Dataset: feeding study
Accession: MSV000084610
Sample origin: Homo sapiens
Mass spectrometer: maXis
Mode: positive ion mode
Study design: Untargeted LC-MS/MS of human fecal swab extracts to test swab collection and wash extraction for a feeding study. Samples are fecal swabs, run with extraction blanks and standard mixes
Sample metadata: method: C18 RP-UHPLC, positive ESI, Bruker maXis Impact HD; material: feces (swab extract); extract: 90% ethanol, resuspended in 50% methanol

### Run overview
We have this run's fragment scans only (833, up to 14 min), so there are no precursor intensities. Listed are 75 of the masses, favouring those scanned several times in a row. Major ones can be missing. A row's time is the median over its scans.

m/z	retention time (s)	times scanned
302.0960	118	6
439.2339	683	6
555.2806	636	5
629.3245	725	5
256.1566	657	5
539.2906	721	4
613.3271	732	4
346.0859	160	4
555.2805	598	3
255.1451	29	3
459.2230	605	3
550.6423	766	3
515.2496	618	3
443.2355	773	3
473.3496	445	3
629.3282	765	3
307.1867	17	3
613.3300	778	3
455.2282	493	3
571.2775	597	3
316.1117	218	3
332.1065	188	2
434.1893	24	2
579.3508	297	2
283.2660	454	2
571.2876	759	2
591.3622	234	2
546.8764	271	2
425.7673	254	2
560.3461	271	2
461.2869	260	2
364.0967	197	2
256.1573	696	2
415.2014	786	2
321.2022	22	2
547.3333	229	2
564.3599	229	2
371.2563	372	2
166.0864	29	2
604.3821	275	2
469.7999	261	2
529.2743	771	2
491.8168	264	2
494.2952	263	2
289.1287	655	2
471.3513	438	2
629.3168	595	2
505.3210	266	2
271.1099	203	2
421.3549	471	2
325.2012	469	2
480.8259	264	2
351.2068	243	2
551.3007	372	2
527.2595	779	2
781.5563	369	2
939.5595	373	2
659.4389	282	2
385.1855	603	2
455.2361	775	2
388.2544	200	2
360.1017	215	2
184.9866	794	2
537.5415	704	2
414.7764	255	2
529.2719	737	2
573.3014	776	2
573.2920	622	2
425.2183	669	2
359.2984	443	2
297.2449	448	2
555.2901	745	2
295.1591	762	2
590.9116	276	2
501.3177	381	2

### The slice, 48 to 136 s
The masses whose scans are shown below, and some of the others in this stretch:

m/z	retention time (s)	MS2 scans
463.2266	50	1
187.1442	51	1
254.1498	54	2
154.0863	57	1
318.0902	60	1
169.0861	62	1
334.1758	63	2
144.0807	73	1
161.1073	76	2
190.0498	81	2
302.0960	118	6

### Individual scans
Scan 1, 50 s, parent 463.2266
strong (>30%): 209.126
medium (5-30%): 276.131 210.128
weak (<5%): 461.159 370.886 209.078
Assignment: Formula: undetermined. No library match.

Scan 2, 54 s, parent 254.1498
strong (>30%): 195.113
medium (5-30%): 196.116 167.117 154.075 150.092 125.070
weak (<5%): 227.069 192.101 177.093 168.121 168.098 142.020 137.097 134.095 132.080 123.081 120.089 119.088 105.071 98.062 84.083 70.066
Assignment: Likely formula C12H19N3O3 ([M+H]+, ion C12H20N3O3+). Estimated probability 0.91. Class: Carboxylic acids and derivatives. A better scan would help confirm this.
Peaks:
195.113 C10H15N2O2+
167.117 C9H15N2O+
150.092 C9H12NO+
137.097 C9H13O+
125.070 C6H9N2O+
123.081 C8H11O+
Candidates for C12H19N3O3 [M+H]+, with the chance of each:
CC(=O)NCCCC1NC(=O)C2CCCN2C1=O (in silico) (0.19)
not listed (0.81)

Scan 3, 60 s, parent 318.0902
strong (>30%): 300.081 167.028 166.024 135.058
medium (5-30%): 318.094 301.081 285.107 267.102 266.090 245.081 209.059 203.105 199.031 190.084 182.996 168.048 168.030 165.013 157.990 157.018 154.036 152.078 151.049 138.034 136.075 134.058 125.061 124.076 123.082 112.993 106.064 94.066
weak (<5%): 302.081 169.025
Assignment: Neutral losses: H2O to 300.081. By mass alone: 166.024 C6H4N3O3+, 125.061 C7H9O2+, 94.066 C6H8N+. Formula: undetermined. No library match.

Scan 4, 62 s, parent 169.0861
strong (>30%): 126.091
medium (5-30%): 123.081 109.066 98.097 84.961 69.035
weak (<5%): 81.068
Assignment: Likely formula C9H12O3 ([M+H]+, ion C9H13O3+). Some main peaks are unassigned, so the spectrum may be mixed.

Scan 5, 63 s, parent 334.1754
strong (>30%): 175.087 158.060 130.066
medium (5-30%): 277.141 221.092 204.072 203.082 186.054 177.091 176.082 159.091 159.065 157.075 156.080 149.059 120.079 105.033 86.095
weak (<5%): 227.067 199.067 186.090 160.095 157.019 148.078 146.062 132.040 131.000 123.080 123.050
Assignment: Likely formula C17H23N3O4 ([M+H]+, ion C17H24N3O4+). Estimated probability 0.78. Class: Carboxylic acids and derivatives.
Peaks:
221.092 C11H13N2O3+
203.082 C11H11N2O2+
186.054 C11H8NO2+
176.082 C9H10N3O+
175.087 C10H11N2O+
159.091 C10H11N2+
158.060 C10H8NO+
156.080 C11H10N+
149.059 C9H9O2+
132.040 C3H6N3O3+
130.066 C9H8N+
105.033 C7H5O+
86.095 C5H12N+
Candidates for C17H23N3O4 [M+H]+, with the chance of each:
CC(C)CC(NC(=O)C(N)CC1C(=O)Nc2ccccc21)C(=O)O (0.11)
CC(C)CC(N)C(=O)NC(CC1C(=O)Nc2ccccc21)C(=O)O (in silico) (0.04)
not listed (0.85)

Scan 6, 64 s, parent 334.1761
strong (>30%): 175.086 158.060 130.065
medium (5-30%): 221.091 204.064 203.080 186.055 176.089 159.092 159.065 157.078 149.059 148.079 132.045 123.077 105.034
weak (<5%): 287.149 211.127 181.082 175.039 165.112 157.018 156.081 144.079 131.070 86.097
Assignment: Likely formula C17H23N3O4 ([M+H]+, ion C17H24N3O4+). Estimated probability 0.80. Class: Carboxylic acids and derivatives.
Peaks:
221.091 C11H13N2O3+
203.080 C11H11N2O2+
186.055 C11H8NO2+
175.086 C10H11N2O+
175.039 C10H7O3+
159.092 C10H11N2+
158.060 C10H8NO+
132.045 C8H6NO+
130.065 C9H8N+
123.077 C3H11N2O3+
105.034 C7H5O+
86.097 C5H12N+
Candidates for C17H23N3O4 [M+H]+, with the chance of each:
CC(C)CC(NC(=O)C(N)CC1C(=O)Nc2ccccc21)C(=O)O (0.11)
CC(C)CC(N)C(=O)NC(CC1C(=O)Nc2ccccc21)C(=O)O (in silico) (0.04)
not listed (0.85)

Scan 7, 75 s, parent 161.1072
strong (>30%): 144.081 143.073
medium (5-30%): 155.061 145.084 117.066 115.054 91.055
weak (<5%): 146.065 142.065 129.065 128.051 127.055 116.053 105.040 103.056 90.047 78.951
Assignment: Likely Tryptamine, NCCc1c[nH]c2ccccc12 (C10H12N2, [M+H]+). Estimated probability 0.83. Class: Indoles and derivatives.
Peaks:
144.081 C10H10N+
115.054 C9H7+
91.055 C7H7+
Candidates for C10H12N2 [M+H]+, with the chance of each:
Tryptamine, NCCc1c[nH]c2ccccc12 (0.83)
not listed (0.17)

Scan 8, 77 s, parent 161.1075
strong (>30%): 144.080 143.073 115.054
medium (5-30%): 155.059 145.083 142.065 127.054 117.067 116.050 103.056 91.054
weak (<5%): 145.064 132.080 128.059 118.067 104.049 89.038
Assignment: Likely Tryptamine, NCCc1c[nH]c2ccccc12 (C10H12N2, [M+H]+). Estimated probability 0.83. Class: Indoles and derivatives.
Peaks:
144.080 C10H10N+
116.050 C8H6N+
115.054 C9H7+
91.054 C7H7+
Candidates for C10H12N2 [M+H]+, with the chance of each:
Tryptamine, NCCc1c[nH]c2ccccc12 (0.83)
not listed (0.17)

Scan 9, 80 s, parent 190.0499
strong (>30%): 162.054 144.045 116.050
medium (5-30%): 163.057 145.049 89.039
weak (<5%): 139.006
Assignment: Likely Kynurenic acid, O=C(O)c1cc(=O)c2ccccc2[nH]1 (C10H7NO3, [M+H]+). Estimated probability 0.79. Class: Quinolines and derivatives.
Peaks:
162.054 C9H8NO2+
144.045 C9H6NO+
116.050 C8H6N+
89.039 C7H5+
Candidates for C10H7NO3 [M+H]+, with the chance of each:
Kynurenic acid, O=C(O)c1cc(=O)c2ccccc2[nH]1 (0.79)
8-hydroxy-2-quinolinecarboxylic acid, O=C(O)c1ccc2cccc(O)c2n1 (0.05)
not listed (0.16)

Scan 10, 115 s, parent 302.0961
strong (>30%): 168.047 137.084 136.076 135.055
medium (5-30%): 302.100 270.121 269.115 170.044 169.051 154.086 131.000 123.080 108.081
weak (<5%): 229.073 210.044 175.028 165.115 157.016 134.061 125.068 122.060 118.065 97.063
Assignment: [M+H]+ of C15H15N3O2S; best candidate, uncertain: Cc1c[nH]c(CSc2nc3ccc(O)cc3[nH]2)c(C)c1=O. Estimated probability 0.56. Class: Benzimidazoles.
Peaks:
168.047 C8H10NOS+
154.086 C8H12NO2+
136.076 C8H10NO+
135.055 C7H7N2O+
134.061 C8H8NO+
123.080 C8H11O+
122.060 C7H8NO+
118.065 C8H8N+
108.081 C7H10N+
Candidates for C15H15N3O2S [M+H]+, with the chance of each:
Cc1c[nH]c(CSc2nc3ccc(O)cc3[nH]2)c(C)c1=O (0.56)
COc1ccnc(CSc2nc3c(O)cccc3[nH]2)c1C (in silico) (0.04)
not listed (0.40)

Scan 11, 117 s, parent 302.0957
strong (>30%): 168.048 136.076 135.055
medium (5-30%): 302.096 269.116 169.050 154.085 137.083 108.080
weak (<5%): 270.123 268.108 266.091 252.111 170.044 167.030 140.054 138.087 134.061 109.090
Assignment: [M+H]+ of C15H15N3O2S; best candidate, uncertain: Cc1c[nH]c(CSc2nc3ccc(O)cc3[nH]2)c(C)c1=O. Estimated probability 0.57. Class: Benzimidazoles.
Peaks:
302.096 C15H16N3O2S+ (precursor)
268.108 C15H14N3O2+
168.048 C8H10NOS+
154.085 C8H12NO2+
136.076 C8H10NO+
135.055 C7H7N2O+
108.080 C7H10N+
Candidates for C15H15N3O2S [M+H]+, with the chance of each:
Cc1c[nH]c(CSc2nc3ccc(O)cc3[nH]2)c(C)c1=O (0.57)
COc1ccnc(CSc2nc3c(O)cccc3[nH]2)c1C (in silico) (0.04)
not listed (0.39)

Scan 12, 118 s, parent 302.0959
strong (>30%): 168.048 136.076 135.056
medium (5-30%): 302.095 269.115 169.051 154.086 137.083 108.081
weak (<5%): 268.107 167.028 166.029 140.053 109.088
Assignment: [M+H]+ of C15H15N3O2S; best candidate, uncertain: Cc1c[nH]c(CSc2nc3ccc(O)cc3[nH]2)c(C)c1=O. Estimated probability 0.58. Class: Benzimidazoles.
Peaks:
302.095 C15H16N3O2S+ (precursor)
168.048 C8H10NOS+
154.086 C8H12NO2+
136.076 C8H10NO+
135.056 C7H7N2O+
108.081 C7H10N+
Candidates for C15H15N3O2S [M+H]+, with the chance of each:
Cc1c[nH]c(CSc2nc3ccc(O)cc3[nH]2)c(C)c1=O (0.58)
COc1ccnc(CSc2nc3c(O)cccc3[nH]2)c1C (in silico) (0.04)
not listed (0.38)

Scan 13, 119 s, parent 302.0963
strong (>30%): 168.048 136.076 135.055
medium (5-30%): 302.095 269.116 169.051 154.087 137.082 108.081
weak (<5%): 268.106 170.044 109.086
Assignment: [M+H]+ of C15H15N3O2S; best candidate, uncertain: Cc1c[nH]c(CSc2nc3ccc(O)cc3[nH]2)c(C)c1=O. Estimated probability 0.57. Class: Benzimidazoles.
Peaks:
302.095 C15H16N3O2S+ (precursor)
168.048 C8H10NOS+
154.087 C8H12NO2+
136.076 C8H10NO+
135.055 C7H7N2O+
108.081 C7H10N+
Candidates for C15H15N3O2S [M+H]+, with the chance of each:
Cc1c[nH]c(CSc2nc3ccc(O)cc3[nH]2)c(C)c1=O (0.57)
COc1ccnc(CSc2nc3c(O)cccc3[nH]2)c1C (in silico) (0.04)
not listed (0.39)

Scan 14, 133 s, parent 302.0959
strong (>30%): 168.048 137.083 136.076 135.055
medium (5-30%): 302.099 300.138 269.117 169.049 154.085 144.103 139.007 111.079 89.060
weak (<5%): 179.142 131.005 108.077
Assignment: [M+H]+ of C15H15N3O2S; best candidate, uncertain: Cc1c[nH]c(CSc2nc3ccc(O)cc3[nH]2)c(C)c1=O. Estimated probability 0.56. Class: Benzimidazoles.
Peaks:
302.099 C15H16N3O2S+ (precursor)
168.048 C8H10NOS+
154.085 C8H12NO2+
136.076 C8H10NO+
135.055 C7H7N2O+
Candidates for C15H15N3O2S [M+H]+, with the chance of each:
Cc1c[nH]c(CSc2nc3ccc(O)cc3[nH]2)c(C)c1=O (0.56)
COc1ccnc(CSc2nc3c(O)cccc3[nH]2)c1C (in silico) (0.04)
not listed (0.40)

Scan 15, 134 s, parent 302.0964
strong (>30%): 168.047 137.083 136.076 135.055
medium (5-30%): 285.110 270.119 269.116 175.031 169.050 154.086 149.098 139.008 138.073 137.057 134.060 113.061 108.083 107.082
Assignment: [M+H]+ of C15H15N3O2S; best candidate, uncertain: Cc1c[nH]c(CSc2nc3ccc(O)cc3[nH]2)c(C)c1=O. Estimated probability 0.56. Class: Benzimidazoles.
Peaks:
168.047 C8H10NOS+
154.086 C8H12NO2+
136.076 C8H10NO+
135.055 C7H7N2O+
134.060 C8H8NO+
Candidates for C15H15N3O2S [M+H]+, with the chance of each:
Cc1c[nH]c(CSc2nc3ccc(O)cc3[nH]2)c(C)c1=O (0.56)
COc1ccnc(CSc2nc3c(O)cccc3[nH]2)c1C (in silico) (0.04)
not listed (0.40)

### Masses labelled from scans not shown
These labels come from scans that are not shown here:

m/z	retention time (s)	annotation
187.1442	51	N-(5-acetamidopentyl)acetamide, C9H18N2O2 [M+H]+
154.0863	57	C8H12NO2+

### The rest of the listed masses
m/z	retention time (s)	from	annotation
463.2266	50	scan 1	unlabelled
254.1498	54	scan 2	probably C12H19N3O3 [M+H]+
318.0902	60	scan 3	unlabelled
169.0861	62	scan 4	probably C9H12O3 [M+H]+ (the spectrum may be mixed)
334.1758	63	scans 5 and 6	probably C17H23N3O4 [M+H]+
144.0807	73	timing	probably [M+H-NH3]+ of the molecule that gives 161.1073 (likely Tryptamine)
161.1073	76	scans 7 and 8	likely Tryptamine, C10H12N2 [M+H]+
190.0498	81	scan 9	likely Kynurenic acid, C10H7NO3 [M+H]+
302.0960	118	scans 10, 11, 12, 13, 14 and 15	tentatively Cc1c[nH]c(CSc2nc3ccc(O)cc3[nH]2)c(C)c1=O, C15H15N3O2S [M+H]+

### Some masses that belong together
- At 76 s, 2 masses probably come from one molecule, likely Tryptamine (C10H12N2): 161.1073 [M+H]+ and 144.0807 [M+H-NH3]+.